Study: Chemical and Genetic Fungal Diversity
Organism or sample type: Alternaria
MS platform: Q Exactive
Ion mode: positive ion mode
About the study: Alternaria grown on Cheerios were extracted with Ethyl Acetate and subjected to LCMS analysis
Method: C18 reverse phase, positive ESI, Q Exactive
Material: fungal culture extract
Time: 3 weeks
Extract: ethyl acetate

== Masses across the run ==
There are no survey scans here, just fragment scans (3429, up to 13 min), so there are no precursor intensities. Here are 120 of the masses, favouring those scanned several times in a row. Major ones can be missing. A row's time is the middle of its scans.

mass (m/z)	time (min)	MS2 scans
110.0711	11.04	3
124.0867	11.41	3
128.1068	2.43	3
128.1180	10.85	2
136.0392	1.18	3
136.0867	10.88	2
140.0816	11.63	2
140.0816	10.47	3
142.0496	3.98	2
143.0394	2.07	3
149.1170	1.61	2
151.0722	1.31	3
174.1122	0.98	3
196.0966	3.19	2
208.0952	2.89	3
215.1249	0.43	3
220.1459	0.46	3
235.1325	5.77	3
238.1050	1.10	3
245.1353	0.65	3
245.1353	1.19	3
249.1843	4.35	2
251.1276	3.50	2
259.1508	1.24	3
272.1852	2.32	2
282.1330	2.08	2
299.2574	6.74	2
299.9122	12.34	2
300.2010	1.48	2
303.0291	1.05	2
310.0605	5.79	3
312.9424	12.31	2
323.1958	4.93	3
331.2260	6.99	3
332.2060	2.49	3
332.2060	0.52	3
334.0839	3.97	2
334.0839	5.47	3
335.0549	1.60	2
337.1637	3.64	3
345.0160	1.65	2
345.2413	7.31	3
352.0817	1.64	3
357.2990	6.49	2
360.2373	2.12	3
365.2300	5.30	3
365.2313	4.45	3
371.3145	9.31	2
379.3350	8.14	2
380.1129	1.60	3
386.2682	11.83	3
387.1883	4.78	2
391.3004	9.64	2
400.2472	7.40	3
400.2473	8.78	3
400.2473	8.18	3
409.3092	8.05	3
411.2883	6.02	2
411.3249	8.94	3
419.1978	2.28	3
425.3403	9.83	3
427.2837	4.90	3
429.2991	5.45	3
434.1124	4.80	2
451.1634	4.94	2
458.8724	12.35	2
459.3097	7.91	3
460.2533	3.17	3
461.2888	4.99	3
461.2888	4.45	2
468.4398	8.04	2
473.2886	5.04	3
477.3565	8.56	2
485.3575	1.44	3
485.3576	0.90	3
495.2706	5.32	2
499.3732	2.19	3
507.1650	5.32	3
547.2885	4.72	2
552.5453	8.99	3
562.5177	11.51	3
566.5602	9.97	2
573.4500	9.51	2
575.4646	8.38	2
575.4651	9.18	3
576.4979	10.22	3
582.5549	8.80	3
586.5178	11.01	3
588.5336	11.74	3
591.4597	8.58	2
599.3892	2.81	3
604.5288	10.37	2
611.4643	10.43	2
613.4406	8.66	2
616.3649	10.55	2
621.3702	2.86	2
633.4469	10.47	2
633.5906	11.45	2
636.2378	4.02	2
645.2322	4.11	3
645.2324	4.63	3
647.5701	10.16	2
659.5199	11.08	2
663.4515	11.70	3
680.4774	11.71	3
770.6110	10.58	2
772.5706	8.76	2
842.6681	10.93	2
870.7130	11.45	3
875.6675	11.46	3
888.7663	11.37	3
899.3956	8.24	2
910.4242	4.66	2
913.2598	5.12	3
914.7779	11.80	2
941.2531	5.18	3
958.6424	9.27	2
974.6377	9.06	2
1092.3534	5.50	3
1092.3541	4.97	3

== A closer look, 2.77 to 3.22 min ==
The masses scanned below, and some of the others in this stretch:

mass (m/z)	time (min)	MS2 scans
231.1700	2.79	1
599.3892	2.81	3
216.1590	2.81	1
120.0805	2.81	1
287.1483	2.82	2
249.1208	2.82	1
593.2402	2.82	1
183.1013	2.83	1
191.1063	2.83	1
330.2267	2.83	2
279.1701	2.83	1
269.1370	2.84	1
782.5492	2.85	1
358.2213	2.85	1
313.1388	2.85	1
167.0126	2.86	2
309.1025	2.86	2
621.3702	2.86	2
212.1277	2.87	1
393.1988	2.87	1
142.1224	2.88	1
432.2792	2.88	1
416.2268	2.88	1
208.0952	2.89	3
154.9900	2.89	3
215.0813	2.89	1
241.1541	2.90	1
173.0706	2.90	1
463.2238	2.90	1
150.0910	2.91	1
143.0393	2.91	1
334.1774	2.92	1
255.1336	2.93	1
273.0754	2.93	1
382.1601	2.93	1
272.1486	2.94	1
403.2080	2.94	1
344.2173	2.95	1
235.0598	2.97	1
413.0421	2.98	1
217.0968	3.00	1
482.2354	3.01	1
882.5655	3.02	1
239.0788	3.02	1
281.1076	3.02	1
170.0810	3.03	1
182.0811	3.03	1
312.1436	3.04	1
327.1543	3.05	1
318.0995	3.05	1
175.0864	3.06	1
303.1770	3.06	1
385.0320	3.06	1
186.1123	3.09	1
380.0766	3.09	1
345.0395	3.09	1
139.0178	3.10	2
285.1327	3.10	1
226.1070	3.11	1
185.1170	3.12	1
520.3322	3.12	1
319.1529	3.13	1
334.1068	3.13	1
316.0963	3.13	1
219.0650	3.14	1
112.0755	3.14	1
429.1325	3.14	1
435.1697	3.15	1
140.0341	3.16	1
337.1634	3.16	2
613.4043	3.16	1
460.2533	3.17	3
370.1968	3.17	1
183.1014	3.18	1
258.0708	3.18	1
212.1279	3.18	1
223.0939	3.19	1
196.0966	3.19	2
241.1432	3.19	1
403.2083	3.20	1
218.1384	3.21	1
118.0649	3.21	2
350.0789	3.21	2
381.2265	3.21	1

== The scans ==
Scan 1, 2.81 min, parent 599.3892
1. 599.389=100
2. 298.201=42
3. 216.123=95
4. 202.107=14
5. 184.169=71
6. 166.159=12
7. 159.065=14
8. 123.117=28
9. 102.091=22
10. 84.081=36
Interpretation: Ion formula probably C31H55N2O9+. (p = 0.67).
Fragment ions: 599.389 C31H55N2O9+ precursor | 298.201 C16H28NO4+ | 216.123 C10H18NO4+ | 202.107 C9H16NO4+ | 184.169 C11H22NO+ | 166.159 C11H20N+ | 159.065 C7H11O4+ | 123.117 C9H15+ | 102.091 C5H12NO+ | 84.081 C5H10N+

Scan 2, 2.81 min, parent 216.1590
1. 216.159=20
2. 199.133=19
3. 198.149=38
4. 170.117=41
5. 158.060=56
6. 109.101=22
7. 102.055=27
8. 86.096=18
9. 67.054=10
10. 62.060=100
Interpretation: Ion formula C11H22NO3+; adduct and structure open. This scan alone may not settle the call. (p = 0.95).
Fragment ions: 216.159 C11H22NO3+ precursor | 199.133 C11H19O3+ | 198.149 C11H20NO2+ | 170.117 C9H16NO2+ | 109.101 C8H13+ | 102.055 C4H8NO2+ | 86.096 C5H12N+ | 67.054 C5H7+ | 62.060 C2H8NO+

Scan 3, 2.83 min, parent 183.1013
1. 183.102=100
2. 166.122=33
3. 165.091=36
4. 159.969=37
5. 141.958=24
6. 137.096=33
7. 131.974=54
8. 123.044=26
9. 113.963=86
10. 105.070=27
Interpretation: Likely formula C10H14O3 ([M+H]+, ion C10H15O3+).

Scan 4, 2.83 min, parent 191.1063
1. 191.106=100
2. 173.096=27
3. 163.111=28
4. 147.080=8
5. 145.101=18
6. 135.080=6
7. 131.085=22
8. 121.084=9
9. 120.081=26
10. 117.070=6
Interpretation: Neutral losses: H2O to 173.096, CO to 163.111, CH2O2 to 145.101, C2H4O2 to 131.085. Small ions: 163.111 C11H15O+, 145.101 C11H13+, 135.080 C9H11O+, 131.085 C10H11+, 120.081 C8H10N+, 117.070 C9H9+. Possible markers: 120.081 (phenylalanine immonium).

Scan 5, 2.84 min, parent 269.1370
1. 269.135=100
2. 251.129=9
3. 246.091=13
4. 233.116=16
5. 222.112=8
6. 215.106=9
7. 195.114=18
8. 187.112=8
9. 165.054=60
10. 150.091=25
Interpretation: Neutral losses: 2 H2O to 233.116, 3 H2O to 215.106. Small ions: 150.091 C9H12NO+.

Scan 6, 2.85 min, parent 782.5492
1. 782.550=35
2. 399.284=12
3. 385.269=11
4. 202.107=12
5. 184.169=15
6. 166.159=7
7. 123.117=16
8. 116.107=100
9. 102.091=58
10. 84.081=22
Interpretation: Small ions: 166.159 C11H20N+, 123.117 C9H15+, 116.107 C6H14NO+, 102.091 C5H12NO+, 84.081 C5H10N+. Possible markers: 84.081 (lysine or pipecolate immonium).

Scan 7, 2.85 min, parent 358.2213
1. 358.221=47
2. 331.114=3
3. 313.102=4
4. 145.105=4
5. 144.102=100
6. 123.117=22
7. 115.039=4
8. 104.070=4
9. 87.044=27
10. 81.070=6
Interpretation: Likely formula C18H31NO6 ([M+H]+, ion C18H32NO6+). (p = 0.70).
Fragment ions: 358.221 C18H32NO6+ precursor | 144.102 C7H14NO2+ | 123.117 C9H15+ | 115.039 C5H7O3+ | 104.070 C4H10NO2+ | 87.044 C4H7O2+ | 81.070 C6H9+

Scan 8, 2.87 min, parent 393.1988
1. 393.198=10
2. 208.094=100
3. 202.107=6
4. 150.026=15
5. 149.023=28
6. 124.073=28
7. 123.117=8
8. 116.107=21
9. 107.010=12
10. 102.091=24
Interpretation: Ion formula probably C18H30N2NaO6+. (p = 0.88).
Fragment ions: 393.198 C18H30N2NaO6+ precursor | 208.094 C9H15NNaO3+ | 202.107 C9H16NO4+ | 149.023 C8H5O3+ | 124.073 C5H11NNaO+ | 123.117 C9H15+ | 116.107 C6H14NO+ | 107.010 C4H4NaO2+ | 102.091 C5H12NO+

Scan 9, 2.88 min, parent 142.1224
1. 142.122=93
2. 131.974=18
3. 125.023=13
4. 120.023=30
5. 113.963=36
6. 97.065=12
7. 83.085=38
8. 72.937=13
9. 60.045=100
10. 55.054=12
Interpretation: Likely formula C8H15NO ([M+H]+, ion C8H16NO+). (p = 0.79).
Fragment ions: 142.122 C8H16NO+ precursor | 97.065 C6H9O+ | 83.085 C6H11+ | 60.045 C2H6NO+ | 55.054 C4H7+

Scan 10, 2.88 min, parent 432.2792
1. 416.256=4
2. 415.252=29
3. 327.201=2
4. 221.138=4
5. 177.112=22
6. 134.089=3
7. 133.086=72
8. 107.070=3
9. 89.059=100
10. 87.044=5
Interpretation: [M+NH4]+ of C18H38O10, probably Nonaethylene glycol, OCCOCCOCCOCCOCCOCCOCCOCCOCCO. (p = 0.88). Class: Organooxygen compounds.
Candidates for C18H38O10 [M+NH4]+, with the chance of each: 88% Nonaethylene glycol, OCCOCCOCCOCCOCCOCCOCCOCCOCCO | 12% none of these
Fragment ions: 415.252 C18H39O10+ | 221.138 C10H21O5+ (*CCOCCOCCOCCOCCO) | 177.112 C8H17O4+ (*CCOCCOCCOCCO) | 133.086 C6H13O3+ (*CCOCCOCCO) | 89.059 C4H9O2+ (*CCOCCO) | 87.044 C4H7O2+

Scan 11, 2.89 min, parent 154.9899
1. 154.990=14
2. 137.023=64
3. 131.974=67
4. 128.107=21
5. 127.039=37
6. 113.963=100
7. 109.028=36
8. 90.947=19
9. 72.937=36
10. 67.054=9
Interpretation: Probably not a sample metabolite as such: iron adduct ion, FeC4H7N2O+. (p = 0.93)

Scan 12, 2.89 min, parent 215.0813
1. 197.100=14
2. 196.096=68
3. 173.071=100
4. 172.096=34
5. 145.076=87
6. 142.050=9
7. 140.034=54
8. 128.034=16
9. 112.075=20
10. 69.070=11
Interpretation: Likely formula C12H10N2O2 ([M+H]+, ion C12H11N2O2+).

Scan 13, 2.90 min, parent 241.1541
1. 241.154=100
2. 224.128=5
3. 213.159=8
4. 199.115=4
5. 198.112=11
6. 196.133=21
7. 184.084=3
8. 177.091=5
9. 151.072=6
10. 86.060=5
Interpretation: Ion formula probably C12H21N2O3+. (p = 0.77).
Fragment ions: 241.154 C12H21N2O3+ precursor | 224.128 C12H18NO3+ | 213.159 C11H21N2O2+ | 198.112 C10H16NO3+ | 196.133 C11H18NO2+ | 184.084 C8H12N2O3+• | 177.091 C11H13O2+ | 86.060 C4H8NO+

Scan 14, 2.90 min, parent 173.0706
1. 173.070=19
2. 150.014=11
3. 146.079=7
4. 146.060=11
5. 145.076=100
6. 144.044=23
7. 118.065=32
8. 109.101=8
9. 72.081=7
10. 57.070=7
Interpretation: Ion formula C10H9N2O+; adduct and structure open. (p = 0.98).
Fragment ions: 173.070 C10H9N2O+ precursor | 146.060 C9H8NO+ | 145.076 C9H9N2+ | 144.044 C9H6NO+ | 118.065 C8H8N+

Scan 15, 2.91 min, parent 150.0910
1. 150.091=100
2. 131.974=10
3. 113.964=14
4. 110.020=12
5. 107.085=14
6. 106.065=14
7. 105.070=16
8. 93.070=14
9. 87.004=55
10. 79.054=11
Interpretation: Ion formula C9H12NO+; adduct and structure open.

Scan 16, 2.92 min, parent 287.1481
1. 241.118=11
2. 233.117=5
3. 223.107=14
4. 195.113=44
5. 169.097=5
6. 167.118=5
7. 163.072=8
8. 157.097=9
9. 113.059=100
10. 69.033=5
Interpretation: Ion formula probably C14H23O6+. (p = 0.58).
Candidates for C14H22O6 [M+H]+, with the chance of each: 43% C=C(C)C(=O)OCCOCCOCCOC(=O)C(=C)C | 57% none of these
Fragment ions: 233.117 C14H17O3+ | 113.059 C6H9O2+ | 69.033 C4H5O+

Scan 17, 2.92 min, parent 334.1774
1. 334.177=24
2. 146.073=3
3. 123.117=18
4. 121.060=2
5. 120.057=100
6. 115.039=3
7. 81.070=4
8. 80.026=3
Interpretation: Likely formula C16H28ClNO4 ([M+H]+, ion C16H29ClNO4+). (p = 0.77).
Candidates for C16H28ClNO4 [M+H]+, with the chance of each: 14% CC1(C)CC(OC(=O)CCCC(=O)O)CC(C)(C)N1CCCl (in silico) | 86% none of these
Fragment ions: 334.177 C16H29ClNO4+ precursor | 123.117 C9H15+ | 120.057 C5H11ClN+ | 81.070 C6H9+

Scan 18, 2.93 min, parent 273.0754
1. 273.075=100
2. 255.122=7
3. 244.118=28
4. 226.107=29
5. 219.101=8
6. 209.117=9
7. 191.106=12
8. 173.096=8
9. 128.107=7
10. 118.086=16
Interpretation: Small ions: 128.107 C7H14NO+, 118.086 C5H12NO2+.

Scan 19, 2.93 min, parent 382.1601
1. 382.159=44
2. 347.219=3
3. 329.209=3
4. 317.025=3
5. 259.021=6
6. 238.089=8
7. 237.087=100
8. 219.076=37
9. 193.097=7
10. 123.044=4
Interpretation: Ion formula probably C17H24N3O7+. (p = 0.65).
Fragment ions: 382.159 C17H24N3O7+ precursor | 237.087 C11H13N2O4+ | 219.076 C11H11N2O3+ | 193.097 C10H13N2O2+

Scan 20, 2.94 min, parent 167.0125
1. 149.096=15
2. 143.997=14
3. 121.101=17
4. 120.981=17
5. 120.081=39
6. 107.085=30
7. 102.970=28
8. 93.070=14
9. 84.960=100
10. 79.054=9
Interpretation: Probably not a sample metabolite as such: calcium adduct ion, CaC5H7N2O2+. (p = 0.54)

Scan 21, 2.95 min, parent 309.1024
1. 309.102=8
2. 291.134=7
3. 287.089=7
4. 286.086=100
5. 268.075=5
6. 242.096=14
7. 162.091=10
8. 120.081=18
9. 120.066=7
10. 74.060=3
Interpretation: Small ions: 120.081 C8H10N+, 120.066 C4H10NO3+. Possible markers: 120.081 (phenylalanine immonium).

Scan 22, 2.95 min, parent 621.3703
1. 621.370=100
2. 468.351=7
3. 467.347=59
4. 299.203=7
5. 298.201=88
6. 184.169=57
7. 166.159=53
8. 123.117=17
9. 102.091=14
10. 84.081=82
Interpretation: Small ions: 166.159 C11H20N+, 123.117 C9H15+, 102.091 C5H12NO+, 84.081 C5H10N+. Possible markers: 84.081 (lysine or pipecolate immonium).

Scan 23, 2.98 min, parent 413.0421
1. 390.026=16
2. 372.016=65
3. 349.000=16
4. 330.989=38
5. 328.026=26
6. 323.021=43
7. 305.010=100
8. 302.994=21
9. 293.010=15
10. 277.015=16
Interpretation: Probably not a sample metabolite as such: iron adduct ion, FeC18H17N2O6+. (p = 0.66)

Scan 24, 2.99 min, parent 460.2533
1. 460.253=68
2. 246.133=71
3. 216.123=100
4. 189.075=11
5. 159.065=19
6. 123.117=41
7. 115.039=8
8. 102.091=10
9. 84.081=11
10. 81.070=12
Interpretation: Ion formula probably C22H38NO9+. (p = 0.87).
Fragment ions: 460.253 C22H38NO9+ precursor | 246.133 C11H20NO5+ | 216.123 C10H18NO4+ | 189.075 C8H13O5+ | 159.065 C7H11O4+ | 123.117 C9H15+ | 115.039 C5H7O3+ | 102.091 C5H12NO+ | 84.081 C5H10N+ | 81.070 C6H9+

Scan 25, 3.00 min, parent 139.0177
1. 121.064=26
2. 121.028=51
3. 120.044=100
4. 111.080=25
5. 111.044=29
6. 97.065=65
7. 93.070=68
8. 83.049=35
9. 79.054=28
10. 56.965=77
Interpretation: No confident match or formula.

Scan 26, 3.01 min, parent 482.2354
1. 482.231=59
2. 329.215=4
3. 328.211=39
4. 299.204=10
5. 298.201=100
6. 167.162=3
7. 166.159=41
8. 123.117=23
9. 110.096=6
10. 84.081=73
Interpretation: Small ions: 166.159 C11H20N+, 123.117 C9H15+, 110.096 C7H12N+, 84.081 C5H10N+. Possible markers: 84.081 (lysine or pipecolate immonium).

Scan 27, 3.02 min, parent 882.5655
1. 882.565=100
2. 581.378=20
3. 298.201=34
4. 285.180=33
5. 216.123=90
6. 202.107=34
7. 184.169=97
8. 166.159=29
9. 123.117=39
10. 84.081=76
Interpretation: Small ions: 166.159 C11H20N+, 123.117 C9H15+, 84.081 C5H10N+. Possible markers: 84.081 (lysine or pipecolate immonium).

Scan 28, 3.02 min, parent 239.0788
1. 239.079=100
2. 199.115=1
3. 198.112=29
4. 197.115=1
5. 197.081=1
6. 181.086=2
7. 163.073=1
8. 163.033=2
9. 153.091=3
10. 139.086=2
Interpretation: Ion formula C12H12N2NaO2+; adduct and structure open. Another ion of the same compound would help confirm this.

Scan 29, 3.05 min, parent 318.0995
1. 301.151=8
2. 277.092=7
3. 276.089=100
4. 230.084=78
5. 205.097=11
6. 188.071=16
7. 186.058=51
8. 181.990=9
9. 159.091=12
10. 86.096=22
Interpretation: Neutral losses: C2H2O to 276.089, C5H8O4 to 186.058. Small ions: 159.091 C10H11N2+, 86.096 C5H12N+. Possible markers: 86.096 (leucine or isoleucine immonium).

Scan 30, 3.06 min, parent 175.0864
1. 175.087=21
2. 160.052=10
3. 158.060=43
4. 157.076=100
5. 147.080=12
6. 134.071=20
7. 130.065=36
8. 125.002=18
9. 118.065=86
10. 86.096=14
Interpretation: Ion formula C10H11N2O+; adduct and structure open. May be an in-source fragment. (p = 1.00).
Fragment ions: 175.087 C10H11N2O+ precursor | 158.060 C10H8NO+ | 157.076 C10H9N2+ | 130.065 C9H8N+ | 118.065 C8H8N+

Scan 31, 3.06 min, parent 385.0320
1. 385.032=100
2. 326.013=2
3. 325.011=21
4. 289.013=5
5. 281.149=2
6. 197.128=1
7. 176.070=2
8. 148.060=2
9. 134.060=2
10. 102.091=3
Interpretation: Likely formula C14H16Cl2N2O5 ([M+Na]+, ion C14H16Cl2N2NaO5+). Another ion of the same compound would help confirm this. (p = 0.72).
Fragment ions: 385.032 C14H16Cl2N2NaO5+ precursor | 325.011 C12H12Cl2N2NaO3+ | 289.013 C11H11Cl2N2O3+ | 176.070 C10H10NO2+ | 148.060 C5H10NO4+ | 134.060 C8H8NO+ | 102.091 C5H12NO+

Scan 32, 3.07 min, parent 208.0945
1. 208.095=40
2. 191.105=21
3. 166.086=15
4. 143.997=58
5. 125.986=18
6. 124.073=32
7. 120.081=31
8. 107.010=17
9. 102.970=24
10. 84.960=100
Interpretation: Ion formula probably C9H15NNaO3+. The call may need more than this one scan. Much of the strong signal is not assigned to this ion.

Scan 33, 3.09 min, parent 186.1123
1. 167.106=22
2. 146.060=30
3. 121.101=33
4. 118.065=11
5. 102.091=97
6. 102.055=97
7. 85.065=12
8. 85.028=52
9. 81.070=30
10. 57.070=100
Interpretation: Likely formula C9H15NO3 ([M+H]+, ion C9H16NO3+). (p = 0.82).
Candidates for C9H15NO3 [M+H]+, with the chance of each: 7% CC(=O)CC(=O)NC(=O)CC(C)C (in silico) | 6% 2-methyl-N-(3-oxobutanoyl)butanamide, CCC(C)C(=O)NC(=O)CC(C)=O | 4% N-(3-oxobutanoyl)pentanamide, CCCCC(=O)NC(=O)CC(C)=O | 83% none of these
Fragment ions: 118.065 C8H8N+ | 102.091 C5H12NO+ | 102.055 C4H8NO2+ | 85.065 C5H9O+ | 85.028 C4H5O2+ | 81.070 C6H9+ | 57.070 C4H9+

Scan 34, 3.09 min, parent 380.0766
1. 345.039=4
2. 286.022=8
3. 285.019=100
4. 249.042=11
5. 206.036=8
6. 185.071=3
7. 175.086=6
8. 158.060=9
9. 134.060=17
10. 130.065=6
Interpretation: Comes out with scan 31, and the two masses fit one molecule, C14H16Cl2N2O5, as [M+Na]+ there and [M+NH4]+ here. So this ion is probably C14H20Cl2N3O5+.
Candidates for C14H16Cl2N2O5 [M+NH4]+, with the chance of each: 13% CC(=O)OCC(NC(=O)C(Cl)Cl)C(O)c1ccc(C(N)=O)cc1 (in silico) | 3% CC(=O)OCC(NC(=O)C(Cl)Cl)C(O)c1ccc(NC=O)cc1 (in silico) | 84% none of these
Fragment ions: 345.039 C14H15Cl2N2O4+ | 285.019 C12H11Cl2N2O2+ | 249.042 C12H10ClN2O2+ | 206.036 C11H9ClNO+ | 175.086 C10H11N2O+ | 158.060 C10H8NO+ | 134.060 C8H8NO+ | 130.065 C9H8N+

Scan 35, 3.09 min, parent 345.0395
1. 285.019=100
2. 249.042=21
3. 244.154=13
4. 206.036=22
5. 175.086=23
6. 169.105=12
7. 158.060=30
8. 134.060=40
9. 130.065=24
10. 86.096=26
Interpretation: Ion formula probably C14H15Cl2N2O4+. (p = 0.63).
Fragment ions: 285.019 C12H11Cl2N2O2+ | 249.042 C12H10ClN2O2+ | 206.036 C11H9ClNO+ | 175.086 C10H11N2O+ | 158.060 C10H8NO+ | 134.060 C8H8NO+ | 130.065 C9H8N+ | 86.096 C5H12N+

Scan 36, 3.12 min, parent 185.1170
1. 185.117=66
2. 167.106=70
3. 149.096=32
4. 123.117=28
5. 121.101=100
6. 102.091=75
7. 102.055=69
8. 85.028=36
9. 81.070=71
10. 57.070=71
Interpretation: Likely formula C10H16O3 ([M+H]+, ion C10H17O3+). (p = 0.86).
Fragment ions: 185.117 C10H17O3+ precursor | 167.106 C10H15O2+ | 149.096 C10H13O+ | 123.117 C9H15+ | 85.028 C4H5O2+ | 81.070 C6H9+ | 57.070 C4H9+

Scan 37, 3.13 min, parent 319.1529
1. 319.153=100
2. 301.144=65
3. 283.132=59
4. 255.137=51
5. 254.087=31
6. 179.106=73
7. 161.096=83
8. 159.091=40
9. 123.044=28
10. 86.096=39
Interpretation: Neutral losses: 2 H2O to 283.132, CH2O2 + H2O to 255.137. Small ions: 159.091 C10H11N2+, 123.044 C7H7O2+, 86.096 C5H12N+. Possible markers: 159.091 (tryptophan immonium), 86.096 (leucine or isoleucine immonium).

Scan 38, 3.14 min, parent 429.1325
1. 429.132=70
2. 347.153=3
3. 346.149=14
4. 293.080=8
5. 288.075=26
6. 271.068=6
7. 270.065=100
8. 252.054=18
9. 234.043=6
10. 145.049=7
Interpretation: Ranked ion formulas (unconfirmed): C18H25N2O8S+ 0.19. Small ions: 145.049 C6H9O4+.

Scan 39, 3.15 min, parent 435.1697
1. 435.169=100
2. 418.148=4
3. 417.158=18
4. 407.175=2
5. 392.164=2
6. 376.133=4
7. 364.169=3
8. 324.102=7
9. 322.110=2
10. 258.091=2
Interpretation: Likely formula C28H22N2O3 ([M+H]+, ion C28H23N2O3+). (p = 0.76).
Fragment ions: 435.169 C28H23N2O3+ precursor | 417.158 C28H21N2O2+ | 407.175 C27H23N2O2+ | 392.164 C27H22NO2+ | 376.133 C26H18NO2+ | 364.169 C26H22NO+ | 324.102 C22H14NO2+ | 322.110 C22H14N2O+• | 258.091 C18H12NO+

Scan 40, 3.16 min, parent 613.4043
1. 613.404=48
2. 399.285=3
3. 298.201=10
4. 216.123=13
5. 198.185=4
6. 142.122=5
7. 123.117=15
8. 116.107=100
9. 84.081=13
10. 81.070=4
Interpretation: Likely formula C32H56N2O9 ([M+H]+, ion C32H57N2O9+). (p = 0.78).
Fragment ions: 613.404 C32H57N2O9+ precursor | 298.201 C16H28NO4+ | 216.123 C10H18NO4+ | 142.122 C8H16NO+ | 123.117 C9H15+ | 116.107 C6H14NO+ | 84.081 C5H10N+ | 81.070 C6H9+

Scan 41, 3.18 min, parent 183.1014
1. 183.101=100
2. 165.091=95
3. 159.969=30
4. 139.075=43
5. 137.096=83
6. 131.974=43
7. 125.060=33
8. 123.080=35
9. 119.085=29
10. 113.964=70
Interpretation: Likely formula C10H14O3 ([M+H]+, ion C10H15O3+). (p = 0.77).
Candidates for C10H14O3 [M+H]+, with the chance of each: 10% Ramulosin, CC1CC2CCCC(O)=C2C(=O)O1 | 90% none of these
Fragment ions: 183.101 C10H15O3+ precursor | 165.091 C10H13O2+ | 139.075 C8H11O2+ | 137.096 C9H13O+ | 125.060 C7H9O2+ | 123.080 C8H11O+ | 119.085 C9H11+

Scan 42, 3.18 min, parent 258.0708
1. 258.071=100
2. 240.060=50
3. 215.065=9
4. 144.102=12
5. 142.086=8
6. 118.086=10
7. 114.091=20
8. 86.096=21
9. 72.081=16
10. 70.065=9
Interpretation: Ranked ion formulas (unconfirmed): C9H12N3O6+ 0.55; C12H17ClNOS+ 0.32; C11H17NO2PS+ 0.12. The first would be C9H11N3O6 as [M+H]+. Assuming C9H12N3O6+: assigned product ions: 240.060 C9H10N3O5+, 215.065 C8H11N2O5+, 142.086 C7H12NO2+, 114.091 C6H12NO+, 70.065 C4H8N+. Neutral losses: H2O to 240.060, HNCO to 215.065.

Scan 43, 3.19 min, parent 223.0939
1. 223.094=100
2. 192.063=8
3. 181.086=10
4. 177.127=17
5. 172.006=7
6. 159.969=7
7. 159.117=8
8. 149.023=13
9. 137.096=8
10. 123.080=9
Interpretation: Ion formula probably C10H16NaO4+. This scan alone may not settle the call.

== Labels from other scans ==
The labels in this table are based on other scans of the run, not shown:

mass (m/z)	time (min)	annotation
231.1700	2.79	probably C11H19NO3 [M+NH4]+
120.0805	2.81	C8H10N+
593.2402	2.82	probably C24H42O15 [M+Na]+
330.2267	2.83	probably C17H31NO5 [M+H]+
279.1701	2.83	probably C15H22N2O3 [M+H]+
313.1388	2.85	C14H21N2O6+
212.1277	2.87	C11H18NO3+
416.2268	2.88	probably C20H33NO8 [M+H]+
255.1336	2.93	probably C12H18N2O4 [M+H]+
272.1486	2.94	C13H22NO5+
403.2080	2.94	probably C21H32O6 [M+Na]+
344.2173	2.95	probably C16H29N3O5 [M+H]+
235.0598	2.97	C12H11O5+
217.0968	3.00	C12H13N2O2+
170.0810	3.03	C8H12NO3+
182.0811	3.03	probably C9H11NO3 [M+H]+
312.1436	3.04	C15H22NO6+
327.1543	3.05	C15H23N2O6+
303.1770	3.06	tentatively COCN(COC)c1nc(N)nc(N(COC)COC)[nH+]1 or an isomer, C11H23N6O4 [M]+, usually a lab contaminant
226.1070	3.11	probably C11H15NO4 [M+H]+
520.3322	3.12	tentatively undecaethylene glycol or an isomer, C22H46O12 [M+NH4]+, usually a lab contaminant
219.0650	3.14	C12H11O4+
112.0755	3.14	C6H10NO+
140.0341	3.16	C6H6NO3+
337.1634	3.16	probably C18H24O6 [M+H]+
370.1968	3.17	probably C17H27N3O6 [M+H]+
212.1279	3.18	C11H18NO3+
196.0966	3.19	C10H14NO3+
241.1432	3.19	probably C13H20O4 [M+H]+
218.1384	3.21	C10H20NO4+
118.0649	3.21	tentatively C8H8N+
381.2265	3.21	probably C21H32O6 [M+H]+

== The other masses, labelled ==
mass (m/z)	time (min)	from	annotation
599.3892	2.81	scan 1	tentatively C31H55N2O9+
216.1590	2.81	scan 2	probably C11H22NO3+
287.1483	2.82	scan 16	tentatively C14H23O6+
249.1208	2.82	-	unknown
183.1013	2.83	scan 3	probably C10H14O3 [M+H]+
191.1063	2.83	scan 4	unknown
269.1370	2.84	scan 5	unknown
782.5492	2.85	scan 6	unknown
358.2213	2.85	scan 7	probably C18H31NO6 [M+H]+
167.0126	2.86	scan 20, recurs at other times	probably a calcium adduct ion (perhaps background, or a peak's tail)
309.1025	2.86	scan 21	unknown
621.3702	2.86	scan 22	unknown
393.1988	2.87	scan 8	tentatively C18H30N2NaO6+
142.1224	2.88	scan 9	probably C8H15NO [M+H]+
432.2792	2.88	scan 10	likely Nonaethylene glycol, C18H38O10 [M+NH4]+, usually a lab contaminant
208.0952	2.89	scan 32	tentatively C9H15NNaO3+ (the spectrum may be mixed)
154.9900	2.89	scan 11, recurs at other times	probably an iron adduct ion (perhaps background, or a peak's tail)
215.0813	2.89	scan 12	probably C12H10N2O2 [M+H]+
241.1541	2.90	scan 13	tentatively C12H21N2O3+
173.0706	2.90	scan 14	C10H9N2O+
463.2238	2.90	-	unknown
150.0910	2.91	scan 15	probably C9H12NO+
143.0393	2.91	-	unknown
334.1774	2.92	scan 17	probably C16H28ClNO4 [M+H]+
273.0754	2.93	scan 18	unknown
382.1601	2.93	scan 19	tentatively C17H24N3O7+
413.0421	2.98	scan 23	probably an iron adduct ion
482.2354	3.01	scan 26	unknown
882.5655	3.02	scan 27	unknown
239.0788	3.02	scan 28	probably C12H12N2NaO2+
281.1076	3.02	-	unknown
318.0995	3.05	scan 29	unknown
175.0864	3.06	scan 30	C10H11N2O+
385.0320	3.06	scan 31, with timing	probably [M+Na]+ of the molecule that gives 380.0766 (C14H16Cl2N2O5)
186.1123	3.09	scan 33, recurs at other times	probably C9H15NO3 [M+H]+ (perhaps background, or a peak's tail)
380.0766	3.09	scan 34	probably C14H16Cl2N2O5 [M+NH4]+
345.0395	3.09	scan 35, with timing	probably [M+H-H2O]+ of the molecule that gives 380.0766 (C14H16Cl2N2O5)
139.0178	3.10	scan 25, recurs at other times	unknown (perhaps background, or a peak's tail)
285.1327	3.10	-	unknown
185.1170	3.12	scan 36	probably C10H16O3 [M+H]+
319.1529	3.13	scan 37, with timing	probably [M+H-H2O]+ of the molecule that gives 337.1634 (C18H24O6)
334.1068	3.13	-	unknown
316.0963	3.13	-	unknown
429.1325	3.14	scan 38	unknown
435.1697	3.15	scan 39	probably C28H22N2O3 [M+H]+
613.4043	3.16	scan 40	probably C32H56N2O9 [M+H]+
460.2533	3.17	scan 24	tentatively C22H38NO9+
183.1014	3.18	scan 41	probably C10H14O3 [M+H]+
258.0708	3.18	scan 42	unknown
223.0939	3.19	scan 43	tentatively C10H16NaO4+
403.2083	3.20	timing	probably [M+Na]+ of the molecule that gives 381.2265 (C21H32O6)
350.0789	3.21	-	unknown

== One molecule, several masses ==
- At 3.09 min, 3 masses probably come from one molecule, C14H16Cl2N2O5: 380.0766 [M+NH4]+, 385.0320 [M+Na]+ and 345.0395 [M+H-H2O]+.
- At 3.16 min, 2 masses probably come from one molecule, C18H24O6: 337.1634 [M+H]+ and 319.1529 [M+H-H2O]+.
- At 3.21 min, 2 masses probably come from one molecule, C21H32O6: 381.2265 [M+H]+ and 403.2083 [M+Na]+.